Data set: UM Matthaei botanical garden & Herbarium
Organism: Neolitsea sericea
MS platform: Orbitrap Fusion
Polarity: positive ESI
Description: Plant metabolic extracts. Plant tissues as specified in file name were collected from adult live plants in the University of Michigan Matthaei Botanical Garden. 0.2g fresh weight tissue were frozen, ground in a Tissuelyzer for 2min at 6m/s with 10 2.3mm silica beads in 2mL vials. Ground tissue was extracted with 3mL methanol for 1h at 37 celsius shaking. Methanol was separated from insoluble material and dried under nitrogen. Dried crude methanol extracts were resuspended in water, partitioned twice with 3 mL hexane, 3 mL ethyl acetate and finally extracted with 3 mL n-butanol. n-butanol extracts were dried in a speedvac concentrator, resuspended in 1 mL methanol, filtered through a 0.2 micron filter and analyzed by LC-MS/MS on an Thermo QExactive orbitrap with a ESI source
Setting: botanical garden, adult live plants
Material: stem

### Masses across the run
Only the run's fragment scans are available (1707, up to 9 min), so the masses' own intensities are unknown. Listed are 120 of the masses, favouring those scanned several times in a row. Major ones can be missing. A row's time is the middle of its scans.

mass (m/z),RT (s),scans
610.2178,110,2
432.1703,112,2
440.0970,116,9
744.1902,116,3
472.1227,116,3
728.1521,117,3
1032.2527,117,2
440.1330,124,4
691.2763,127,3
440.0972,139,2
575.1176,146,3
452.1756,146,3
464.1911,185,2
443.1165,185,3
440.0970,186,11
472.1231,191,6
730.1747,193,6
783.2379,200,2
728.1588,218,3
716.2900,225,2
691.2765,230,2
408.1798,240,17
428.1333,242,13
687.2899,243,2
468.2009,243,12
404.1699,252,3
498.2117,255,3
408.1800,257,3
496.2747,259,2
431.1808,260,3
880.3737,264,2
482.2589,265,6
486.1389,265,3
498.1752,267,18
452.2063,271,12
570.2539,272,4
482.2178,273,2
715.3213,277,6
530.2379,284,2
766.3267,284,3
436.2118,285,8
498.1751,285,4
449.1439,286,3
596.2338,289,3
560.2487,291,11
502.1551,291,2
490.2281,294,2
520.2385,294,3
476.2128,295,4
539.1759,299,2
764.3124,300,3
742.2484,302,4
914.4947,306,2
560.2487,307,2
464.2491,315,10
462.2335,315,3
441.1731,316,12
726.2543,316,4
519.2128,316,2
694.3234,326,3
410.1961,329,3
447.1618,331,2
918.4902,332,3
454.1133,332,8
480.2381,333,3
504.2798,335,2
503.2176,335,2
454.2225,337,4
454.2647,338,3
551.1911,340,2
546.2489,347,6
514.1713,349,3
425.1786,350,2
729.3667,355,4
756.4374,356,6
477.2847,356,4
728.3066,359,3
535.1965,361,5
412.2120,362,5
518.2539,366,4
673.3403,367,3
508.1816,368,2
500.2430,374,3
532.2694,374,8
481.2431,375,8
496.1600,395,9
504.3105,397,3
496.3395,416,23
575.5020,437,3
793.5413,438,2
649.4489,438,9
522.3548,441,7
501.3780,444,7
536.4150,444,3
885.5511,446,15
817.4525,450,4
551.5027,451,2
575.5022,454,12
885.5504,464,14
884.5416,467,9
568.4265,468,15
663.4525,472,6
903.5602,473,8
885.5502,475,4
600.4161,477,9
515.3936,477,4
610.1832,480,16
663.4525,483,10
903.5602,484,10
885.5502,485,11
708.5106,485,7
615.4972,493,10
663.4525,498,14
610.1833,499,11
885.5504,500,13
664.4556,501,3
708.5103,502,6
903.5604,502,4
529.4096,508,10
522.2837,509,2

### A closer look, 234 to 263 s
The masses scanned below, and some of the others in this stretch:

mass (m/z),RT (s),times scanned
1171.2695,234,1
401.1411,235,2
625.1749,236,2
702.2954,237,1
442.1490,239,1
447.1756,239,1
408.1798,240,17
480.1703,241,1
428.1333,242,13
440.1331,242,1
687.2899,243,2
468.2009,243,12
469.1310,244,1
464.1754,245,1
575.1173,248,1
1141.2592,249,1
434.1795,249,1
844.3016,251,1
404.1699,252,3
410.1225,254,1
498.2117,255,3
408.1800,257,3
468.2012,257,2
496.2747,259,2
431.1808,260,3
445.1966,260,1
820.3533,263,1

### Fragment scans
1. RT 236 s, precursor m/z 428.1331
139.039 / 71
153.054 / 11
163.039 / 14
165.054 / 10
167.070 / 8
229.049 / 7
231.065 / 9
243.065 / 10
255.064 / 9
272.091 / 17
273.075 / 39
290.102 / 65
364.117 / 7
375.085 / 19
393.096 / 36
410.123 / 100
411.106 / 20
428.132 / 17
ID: Likely formula C22H21NO8 ([M+H]+, ion C22H22NO8+). Estimated probability 0.91.
Annotated peaks: 139.039: C7H7O3+; 153.054: C8H9O3+; 163.039: C9H7O3+; 165.054: C9H9O3+; 167.070: C9H11O3+; 229.049: C13H9O4+; 231.065: C13H11O4+; 243.065: C14H11O4+; 255.064: C15H11O4+; 272.091: C15H14NO4+; 273.075: C15H13O5+; 290.102: C15H16NO5+; 364.117: C21H18NO5+ (CH2O2 + H2O lost); 375.085: C22H15O6+ (2 H2O + NH3 lost); 393.096: C22H17O7+ (H2O + NH3 lost); 410.123: C22H20NO7+ (H2O lost); 411.106: C22H19O8+ (NH3 lost); 428.132: precursor

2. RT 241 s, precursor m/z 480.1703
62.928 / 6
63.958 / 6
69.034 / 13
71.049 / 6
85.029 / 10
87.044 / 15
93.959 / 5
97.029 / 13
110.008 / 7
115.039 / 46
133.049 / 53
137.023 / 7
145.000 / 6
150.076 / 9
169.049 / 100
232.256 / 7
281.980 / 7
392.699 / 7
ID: Likely formula C19H26O13 ([M+NH4]+, ion C19H30NO13+). Estimated probability 0.96. Likely class: Tannins.
Annotated peaks: 69.034: C4H5O+; 71.049: C4H7O+; 85.029: C4H5O2+; 87.044: C4H7O2+; 97.029: C5H5O2+; 115.039: C5H7O3+; 133.049: C5H9O4+; 137.023: C7H5O3+; 150.076: C5H12NO4+; 169.049: C8H9O4+
Ranked candidates for C19H26O13 [M+NH4]+: COc1cc(C(=O)OC2OC(CO)C(O)C(O)C2OC2OCC(O)(CO)C2O)ccc1O, p=0.05; COc1cc(C(=O)O)ccc1OC1OC(COC2OCC(O)(CO)C2O)C(O)C(O)C1O (in silico), p=0.04; COc1cc(C(=O)O)ccc1OC1OC(CO)C(O)C(O)C1OC1OCC(O)(CO)C1O (in silico), p=0.03; something else, p=0.88

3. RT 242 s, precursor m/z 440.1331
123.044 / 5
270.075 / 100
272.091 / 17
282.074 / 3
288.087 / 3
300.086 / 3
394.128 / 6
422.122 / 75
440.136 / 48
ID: Likely formula C23H21NO8 ([M+H]+, ion C23H22NO8+). Estimated probability 0.72.
Annotated peaks: 123.044: C7H7O2+; 270.075: C15H12NO4+; 272.091: C15H14NO4+; 394.128: C22H20NO6+ (CH2O2 lost); 422.122: C23H20NO7+ (H2O lost); 440.136: precursor

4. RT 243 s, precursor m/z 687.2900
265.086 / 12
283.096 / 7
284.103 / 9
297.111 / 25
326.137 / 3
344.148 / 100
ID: Composition C38H43N2O10+; not identified further. Estimated probability 0.99.
Annotated peaks: 265.086: C17H13O3+; 283.096: C17H15O4+; 297.111: C18H17O4+; 344.148: C19H22NO5+

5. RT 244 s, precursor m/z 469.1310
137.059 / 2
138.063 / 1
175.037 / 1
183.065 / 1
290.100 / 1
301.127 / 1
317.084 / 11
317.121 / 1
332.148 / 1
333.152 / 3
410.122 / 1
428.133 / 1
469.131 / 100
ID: Tentative composition C19H26NaO12+. Estimated probability 0.79.
Annotated peaks: 137.059: C8H9O2+; 175.037: C8H8NaO3+; 183.065: C9H11O4+; 301.127: C14H21O7+; 317.084: C11H18NaO9+; 317.121: C12H22NaO8+; 469.131: precursor
Ranked candidates for C19H26O12 [M+Na]+: Gaultherin, COC(=O)c1ccccc1OC1OC(COC2OCC(O)C(O)C2O)C(O)C(O)C1O, p=0.08; Bungeiside D, CC(=O)c1ccc(OC2OC(COC3OCC(O)C(O)C3O)C(O)C(O)C2O)cc1O, p=0.06; something else, p=0.86

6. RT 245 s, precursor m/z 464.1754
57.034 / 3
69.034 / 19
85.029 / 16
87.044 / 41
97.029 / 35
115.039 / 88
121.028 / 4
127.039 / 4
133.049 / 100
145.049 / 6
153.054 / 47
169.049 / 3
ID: C19H26O12, [M+NH4]+: Gaultherin or an isomer (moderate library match). COC(=O)c1ccccc1OC1OC(COC2OCC(O)C(O)C2O)C(O)C(O)C1O.
Annotated peaks: 57.034: C3H5O+; 69.034: C4H5O+; 85.029: C4H5O2+; 87.044: C4H7O2+; 97.029: C5H5O2+; 115.039: C5H7O3+; 121.028: C7H5O2+; 127.039: C6H7O3+; 133.049: C5H9O4+; 145.049: C6H9O4+; 153.054: C8H9O3+

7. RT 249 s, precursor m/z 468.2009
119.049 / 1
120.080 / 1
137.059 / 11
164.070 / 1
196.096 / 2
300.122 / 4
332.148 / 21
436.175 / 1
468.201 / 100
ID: Tentative composition C26H30NO7+. Estimated probability 0.79.
Annotated peaks: 137.059: C8H9O2+; 164.070: C9H10NO2+; 196.096: C10H14NO3+; 300.122: C17H18NO4+; 332.148: C18H22NO5+; 436.175: C25H26NO6+ (CH4O lost); 468.201: precursor

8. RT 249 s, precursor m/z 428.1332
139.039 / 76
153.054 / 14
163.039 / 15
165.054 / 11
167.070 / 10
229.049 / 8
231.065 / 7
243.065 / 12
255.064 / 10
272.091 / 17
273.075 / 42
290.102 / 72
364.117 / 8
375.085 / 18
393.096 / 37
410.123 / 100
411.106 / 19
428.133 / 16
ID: Likely formula C22H21NO8 ([M+H]+, ion C22H22NO8+). Estimated probability 0.91.
Annotated peaks: 139.039: C7H7O3+; 153.054: C8H9O3+; 163.039: C9H7O3+; 165.054: C9H9O3+; 167.070: C9H11O3+; 229.049: C13H9O4+; 231.065: C13H11O4+; 243.065: C14H11O4+; 255.064: C15H11O4+; 272.091: C15H14NO4+; 273.075: C15H13O5+; 290.102: C15H16NO5+; 364.117: C21H18NO5+ (CH2O2 + H2O lost); 375.085: C22H15O6+ (2 H2O + NH3 lost); 393.096: C22H17O7+ (H2O + NH3 lost); 410.123: C22H20NO7+ (H2O lost); 411.106: C22H19O8+ (NH3 lost); 428.133: precursor

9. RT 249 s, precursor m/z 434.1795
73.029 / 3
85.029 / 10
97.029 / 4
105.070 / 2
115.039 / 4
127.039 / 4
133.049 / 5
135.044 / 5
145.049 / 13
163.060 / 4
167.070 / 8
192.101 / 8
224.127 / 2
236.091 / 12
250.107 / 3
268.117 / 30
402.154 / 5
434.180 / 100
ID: Tentative composition C22H28NO8+. Estimated probability 0.66.
Annotated peaks: 73.029: C3H5O2+; 85.029: C4H5O2+; 97.029: C5H5O2+; 105.070: C8H9+; 115.039: C5H7O3+; 127.039: C6H7O3+; 133.049: C5H9O4+; 135.044: C8H7O2+; 145.049: C6H9O4+; 163.060: C6H11O5+; 167.070: C9H11O3+; 192.101: C11H14NO2+; 224.127: C12H18NO3+; 236.091: C12H14NO4+; 250.107: C13H16NO4+; 268.117: C13H18NO5+; 402.154: C21H24NO7+ (CH4O lost); 434.180: precursor

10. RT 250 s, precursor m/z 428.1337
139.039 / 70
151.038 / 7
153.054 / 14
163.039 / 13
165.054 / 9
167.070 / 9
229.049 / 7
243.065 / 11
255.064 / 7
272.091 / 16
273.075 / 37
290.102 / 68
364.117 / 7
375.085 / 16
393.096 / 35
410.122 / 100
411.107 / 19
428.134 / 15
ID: Likely formula C22H21NO8 ([M+H]+, ion C22H22NO8+). Estimated probability 0.91.
Annotated peaks: 139.039: C7H7O3+; 151.038: C8H7O3+; 153.054: C8H9O3+; 163.039: C9H7O3+; 165.054: C9H9O3+; 167.070: C9H11O3+; 229.049: C13H9O4+; 243.065: C14H11O4+; 255.064: C15H11O4+; 272.091: C15H14NO4+; 273.075: C15H13O5+; 290.102: C15H16NO5+; 364.117: C21H18NO5+ (CH2O2 + H2O lost); 375.085: C22H15O6+ (2 H2O + NH3 lost); 393.096: C22H17O7+ (H2O + NH3 lost); 410.122: C22H20NO7+ (H2O lost); 411.107: C22H19O8+ (NH3 lost); 428.134: precursor

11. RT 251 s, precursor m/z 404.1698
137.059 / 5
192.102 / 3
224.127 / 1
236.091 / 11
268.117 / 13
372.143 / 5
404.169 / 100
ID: Composition C21H26NO7+; not identified further. Estimated probability 0.99.
Annotated peaks: 137.059: C8H9O2+; 192.102: C11H14NO2+; 224.127: C12H18NO3+; 236.091: C12H14NO4+; 268.117: C13H18NO5+; 372.143: C20H22NO6+ (CH4O lost); 404.169: precursor

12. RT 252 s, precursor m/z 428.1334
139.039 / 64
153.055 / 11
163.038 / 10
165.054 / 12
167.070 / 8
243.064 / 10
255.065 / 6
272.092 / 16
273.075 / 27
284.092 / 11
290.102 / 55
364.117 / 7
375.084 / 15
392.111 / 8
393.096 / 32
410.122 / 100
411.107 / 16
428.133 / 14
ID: Composition C22H22NO8+; not identified further. Estimated probability 0.99.
Annotated peaks: 139.039: C7H7O3+; 153.055: C8H9O3+; 163.038: C9H7O3+; 165.054: C9H9O3+; 167.070: C9H11O3+; 243.064: C14H11O4+; 255.065: C15H11O4+; 272.092: C15H14NO4+; 273.075: C15H13O5+; 284.092: C16H14NO4+; 290.102: C15H16NO5+; 364.117: C21H18NO5+ (CH2O2 + H2O lost); 392.111: C22H18NO6+ (2 H2O lost); 393.096: C22H17O7+ (H2O + NH3 lost); 410.122: C22H20NO7+ (H2O lost); 411.107: C22H19O8+ (NH3 lost); 428.133: precursor

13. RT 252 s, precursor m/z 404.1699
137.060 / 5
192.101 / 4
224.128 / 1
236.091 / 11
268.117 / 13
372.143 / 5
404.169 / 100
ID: Composition C21H26NO7+; not identified further. Estimated probability 0.99.
Annotated peaks: 137.060: C8H9O2+; 192.101: C11H14NO2+; 224.128: C12H18NO3+; 236.091: C12H14NO4+; 268.117: C13H18NO5+; 372.143: C20H22NO6+ (CH4O lost); 404.169: precursor

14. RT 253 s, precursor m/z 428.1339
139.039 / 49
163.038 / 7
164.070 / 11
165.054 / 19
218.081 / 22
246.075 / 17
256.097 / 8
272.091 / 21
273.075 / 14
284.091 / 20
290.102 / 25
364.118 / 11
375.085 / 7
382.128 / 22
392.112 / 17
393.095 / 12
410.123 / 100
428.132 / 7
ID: Composition C22H22NO8+; not identified further. Estimated probability 0.99.
Annotated peaks: 139.039: C7H7O3+; 163.038: C9H7O3+; 164.070: C9H10NO2+; 165.054: C9H9O3+; 218.081: C12H12NO3+; 246.075: C13H12NO4+; 256.097: C15H14NO3+; 272.091: C15H14NO4+; 273.075: C15H13O5+; 284.091: C16H14NO4+; 290.102: C15H16NO5+; 364.118: C21H18NO5+ (CH2O2 + H2O lost); 375.085: C22H15O6+ (2 H2O + NH3 lost); 382.128: C21H20NO6+ (CH2O2 lost); 392.112: C22H18NO6+ (2 H2O lost); 393.095: C22H17O7+ (H2O + NH3 lost); 410.123: C22H20NO7+ (H2O lost); 428.132: precursor

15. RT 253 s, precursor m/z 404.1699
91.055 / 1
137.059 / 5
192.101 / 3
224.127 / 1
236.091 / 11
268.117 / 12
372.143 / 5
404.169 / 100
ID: Composition C21H26NO7+; not identified further. Estimated probability 0.99.
Annotated peaks: 91.055: C7H7+; 137.059: C8H9O2+; 192.101: C11H14NO2+; 224.127: C12H18NO3+; 236.091: C12H14NO4+; 268.117: C13H18NO5+; 372.143: C20H22NO6+ (CH4O lost); 404.169: precursor

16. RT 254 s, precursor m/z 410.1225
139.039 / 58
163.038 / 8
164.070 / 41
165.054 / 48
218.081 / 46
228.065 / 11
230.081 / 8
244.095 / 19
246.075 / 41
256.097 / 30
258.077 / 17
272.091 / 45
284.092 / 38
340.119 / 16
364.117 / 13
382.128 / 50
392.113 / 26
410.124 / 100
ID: Likely formula C22H19NO7 ([M+H]+, ion C22H20NO7+). Estimated probability 0.82.
Annotated peaks: 139.039: C7H7O3+; 163.038: C9H7O3+; 164.070: C9H10NO2+; 165.054: C9H9O3+; 218.081: C12H12NO3+; 228.065: C13H10NO3+; 230.081: C13H12NO3+; 246.075: C13H12NO4+; 256.097: C15H14NO3+; 258.077: C14H12NO4+; 272.091: C15H14NO4+; 284.092: C16H14NO4+; 340.119: C19H18NO5+ (C3H2O2 lost); 364.117: C21H18NO5+ (CH2O2 lost); 382.128: C21H20NO6+ (CO lost); 392.113: C22H18NO6+ (H2O lost); 410.124: precursor

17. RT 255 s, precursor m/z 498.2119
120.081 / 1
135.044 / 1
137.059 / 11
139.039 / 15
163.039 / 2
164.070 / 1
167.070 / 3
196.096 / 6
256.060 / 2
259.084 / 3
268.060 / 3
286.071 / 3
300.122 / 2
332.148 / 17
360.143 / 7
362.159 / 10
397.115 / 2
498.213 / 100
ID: Composition C27H32NO8+; not identified further. Estimated probability 0.91.
Annotated peaks: 120.081: C8H10N+; 135.044: C8H7O2+; 137.059: C8H9O2+; 139.039: C7H7O3+; 163.039: C9H7O3+; 164.070: C9H10NO2+; 167.070: C9H11O3+; 196.096: C10H14NO3+; 256.060: C14H10NO4+; 259.084: C14H13NO4+•; 268.060: C15H10NO4+; 286.071: C15H12NO5+; 300.122: C17H18NO4+; 332.148: C18H22NO5+; 360.143: C19H22NO6+; 362.159: C19H24NO6+; 397.115: C21H19NO7+•; 498.213: precursor

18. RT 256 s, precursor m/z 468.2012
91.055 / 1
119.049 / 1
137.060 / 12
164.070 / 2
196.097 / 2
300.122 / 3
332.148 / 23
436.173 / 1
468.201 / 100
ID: Tentative composition C26H30NO7+. Estimated probability 0.79.
Annotated peaks: 137.060: C8H9O2+; 164.070: C9H10NO2+; 196.097: C10H14NO3+; 300.122: C17H18NO4+; 332.148: C18H22NO5+; 468.201: precursor

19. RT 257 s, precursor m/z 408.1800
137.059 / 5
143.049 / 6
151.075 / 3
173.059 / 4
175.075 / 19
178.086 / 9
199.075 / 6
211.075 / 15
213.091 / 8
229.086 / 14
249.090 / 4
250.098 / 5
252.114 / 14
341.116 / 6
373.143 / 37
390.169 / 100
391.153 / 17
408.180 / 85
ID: Likely formula C24H25NO5 ([M+H]+, ion C24H26NO5+). Estimated probability 0.97. Likely class: Isoquinolines and derivatives.
Annotated peaks: 137.059: C8H9O2+; 143.049: C10H7O+; 173.059: C11H9O2+; 175.075: C11H11O2+; 178.086: C10H12NO2+; 199.075: C13H11O2+; 211.075: C14H11O2+; 213.091: C14H13O2+; 229.086: C14H13O3+; 249.090: C17H13O2+; 252.114: C17H16O2+•; 341.116: C23H17O3+; 373.143: C24H21O4+ (H2O + NH3 lost); 390.169: C24H24NO4+ (H2O lost); 391.153: C24H23O5+ (NH3 lost); 408.180: precursor
Ranked candidates for C24H25NO5 [M+H]+: COc1cc2c(cc1O)C(Cc1ccc(Oc3cc(CO)ccc3O)cc1)NCC2 (in silico), p=0.21; something else, p=0.79

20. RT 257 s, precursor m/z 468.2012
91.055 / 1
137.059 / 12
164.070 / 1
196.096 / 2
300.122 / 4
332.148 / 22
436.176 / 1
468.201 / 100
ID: Tentative composition C26H30NO7+. Estimated probability 0.79.
Annotated peaks: 137.059: C8H9O2+; 164.070: C9H10NO2+; 196.096: C10H14NO3+; 300.122: C17H18NO4+; 332.148: C18H22NO5+; 436.176: C25H26NO6+ (CH4O lost); 468.201: precursor

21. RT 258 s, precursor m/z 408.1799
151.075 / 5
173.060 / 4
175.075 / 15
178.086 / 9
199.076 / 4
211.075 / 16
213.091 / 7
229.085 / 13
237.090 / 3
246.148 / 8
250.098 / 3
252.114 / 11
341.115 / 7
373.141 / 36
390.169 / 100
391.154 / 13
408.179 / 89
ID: Likely formula C24H25NO5 ([M+H]+, ion C24H26NO5+). Estimated probability 0.97. Likely class: Isoquinolines and derivatives.
Annotated peaks: 151.075: C9H11O2+; 175.075: C11H11O2+; 178.086: C10H12NO2+; 211.075: C14H11O2+; 213.091: C14H13O2+; 229.085: C14H13O3+; 246.148: C15H20NO2+; 252.114: C17H16O2+•; 390.169: C24H24NO4+ (H2O lost); 391.154: C24H23O5+ (NH3 lost); 408.179: precursor
Ranked candidates for C24H25NO5 [M+H]+: COc1cc2c(cc1O)C(Cc1ccc(Oc3cc(CO)ccc3O)cc1)NCC2 (in silico), p=0.21; something else, p=0.79

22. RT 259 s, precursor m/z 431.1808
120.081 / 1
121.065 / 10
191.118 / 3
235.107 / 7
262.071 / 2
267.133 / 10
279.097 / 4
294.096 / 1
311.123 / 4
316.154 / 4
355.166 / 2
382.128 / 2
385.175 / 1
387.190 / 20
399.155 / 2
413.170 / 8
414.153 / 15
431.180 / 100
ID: Likely formula C22H26N2O7 ([M+H]+, ion C22H27N2O7+). Estimated probability 0.73.
Annotated peaks: 120.081: C8H10N+; 121.065: C8H9O+; 191.118: C11H15N2O+; 235.107: C12H15N2O3+; 262.071: C13H12NO5+; 267.133: C13H19N2O4+; 279.097: C13H15N2O5+; 294.096: C14H16NO6+; 311.123: C14H19N2O6+; 316.154: C18H22NO4+; 355.166: C20H23N2O4+ (C2H4O3 lost); 382.128: C21H20NO6+; 385.175: C21H25N2O5+ (CH2O2 lost); 387.190: C21H27N2O5+ (CO2 lost); 399.155: C21H23N2O6+ (CH4O lost); 413.170: C22H25N2O6+ (H2O lost); 414.153: C22H24NO7+ (NH3 lost); 431.180: precursor

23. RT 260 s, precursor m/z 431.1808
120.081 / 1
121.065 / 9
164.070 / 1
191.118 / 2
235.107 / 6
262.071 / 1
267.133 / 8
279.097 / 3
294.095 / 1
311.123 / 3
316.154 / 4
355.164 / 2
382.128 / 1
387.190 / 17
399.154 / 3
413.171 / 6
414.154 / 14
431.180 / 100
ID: Likely formula C22H26N2O7 ([M+H]+, ion C22H27N2O7+). Estimated probability 0.73.
Annotated peaks: 120.081: C8H10N+; 121.065: C8H9O+; 164.070: C9H10NO2+; 191.118: C11H15N2O+; 235.107: C12H15N2O3+; 262.071: C13H12NO5+; 267.133: C13H19N2O4+; 279.097: C13H15N2O5+; 311.123: C14H19N2O6+; 316.154: C18H22NO4+; 355.164: C20H23N2O4+ (C2H4O3 lost); 382.128: C21H20NO6+; 387.190: C21H27N2O5+ (CO2 lost); 399.154: C21H23N2O6+ (CH4O lost); 413.171: C22H25N2O6+ (H2O lost); 414.154: C22H24NO7+ (NH3 lost); 431.180: precursor

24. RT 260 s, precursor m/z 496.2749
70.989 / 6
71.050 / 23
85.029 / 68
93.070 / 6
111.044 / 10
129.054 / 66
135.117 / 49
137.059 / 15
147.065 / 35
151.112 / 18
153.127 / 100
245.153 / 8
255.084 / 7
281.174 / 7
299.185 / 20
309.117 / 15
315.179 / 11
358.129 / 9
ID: Likely formula C22H38O11 ([M+NH4]+, ion C22H42NO11+). Estimated probability 0.94.
Annotated peaks: 71.050: C4H7O+; 85.029: C4H5O2+; 93.070: C7H9+; 111.044: C6H7O2+; 129.054: C6H9O3+; 135.117: C10H15+; 137.059: C8H9O2+; 147.065: C6H11O4+; 151.112: C10H15O+; 153.127: C10H17O+; 245.153: C16H21O2+; 299.185: C16H27O5+; 309.117: C12H21O9+; 315.179: C16H27O6+

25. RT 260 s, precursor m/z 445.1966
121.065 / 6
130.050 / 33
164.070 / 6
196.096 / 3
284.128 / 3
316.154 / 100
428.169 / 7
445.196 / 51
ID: Composition C23H29N2O7+; not identified further. Estimated probability 0.95.
Annotated peaks: 121.065: C8H9O+; 130.050: C5H8NO3+; 164.070: C9H10NO2+; 316.154: C18H22NO4+; 428.169: C23H26NO7+ (NH3 lost); 445.196: precursor

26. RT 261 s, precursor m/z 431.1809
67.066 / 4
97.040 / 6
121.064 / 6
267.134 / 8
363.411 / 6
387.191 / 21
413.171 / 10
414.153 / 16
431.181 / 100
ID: Tentative composition C22H27N2O7+. Estimated probability 0.85.
Annotated peaks: 97.040: C4H5N2O+; 121.064: C8H9O+; 267.134: C13H19N2O4+; 387.191: C21H27N2O5+ (CO2 lost); 413.171: C22H25N2O6+ (H2O lost); 414.153: C22H24NO7+ (NH3 lost); 431.181: precursor

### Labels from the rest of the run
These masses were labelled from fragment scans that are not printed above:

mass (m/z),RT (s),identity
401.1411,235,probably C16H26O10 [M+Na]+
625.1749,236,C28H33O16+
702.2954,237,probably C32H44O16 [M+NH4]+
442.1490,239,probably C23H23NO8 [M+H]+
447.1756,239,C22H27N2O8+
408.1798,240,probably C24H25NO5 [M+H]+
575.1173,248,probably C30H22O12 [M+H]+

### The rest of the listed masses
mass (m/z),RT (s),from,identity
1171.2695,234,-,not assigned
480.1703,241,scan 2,probably C19H26O13 [M+NH4]+
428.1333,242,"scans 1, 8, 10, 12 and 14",probably C22H21NO8 [M+H]+
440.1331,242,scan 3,probably C23H21NO8 [M+H]+
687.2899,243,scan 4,C38H43N2O10+
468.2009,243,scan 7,tentatively C26H30NO7+
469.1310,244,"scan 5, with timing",probably [M+Na]+ of the molecule that gives 464.1754 (tentatively Gaultherin or an isomer)
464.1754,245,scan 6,"tentatively Gaultherin or an isomer, C19H26O12 [M+NH4]+"
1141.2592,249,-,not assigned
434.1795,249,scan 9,tentatively C22H28NO8+
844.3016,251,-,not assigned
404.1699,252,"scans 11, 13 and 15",C21H26NO7+
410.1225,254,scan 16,probably C22H19NO7 [M+H]+
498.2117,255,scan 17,C27H32NO8+
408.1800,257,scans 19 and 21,probably C24H25NO5 [M+H]+
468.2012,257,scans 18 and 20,tentatively C26H30NO7+
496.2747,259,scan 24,probably C22H38O11 [M+NH4]+
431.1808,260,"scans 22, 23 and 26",probably C22H26N2O7 [M+H]+
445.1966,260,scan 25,C23H29N2O7+
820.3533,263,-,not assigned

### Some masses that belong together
- At 245 s, 2 masses probably come from one molecule, tentatively Gaultherin or an isomer (C19H26O12): 464.1754 [M+NH4]+ and 469.1310 [M+Na]+.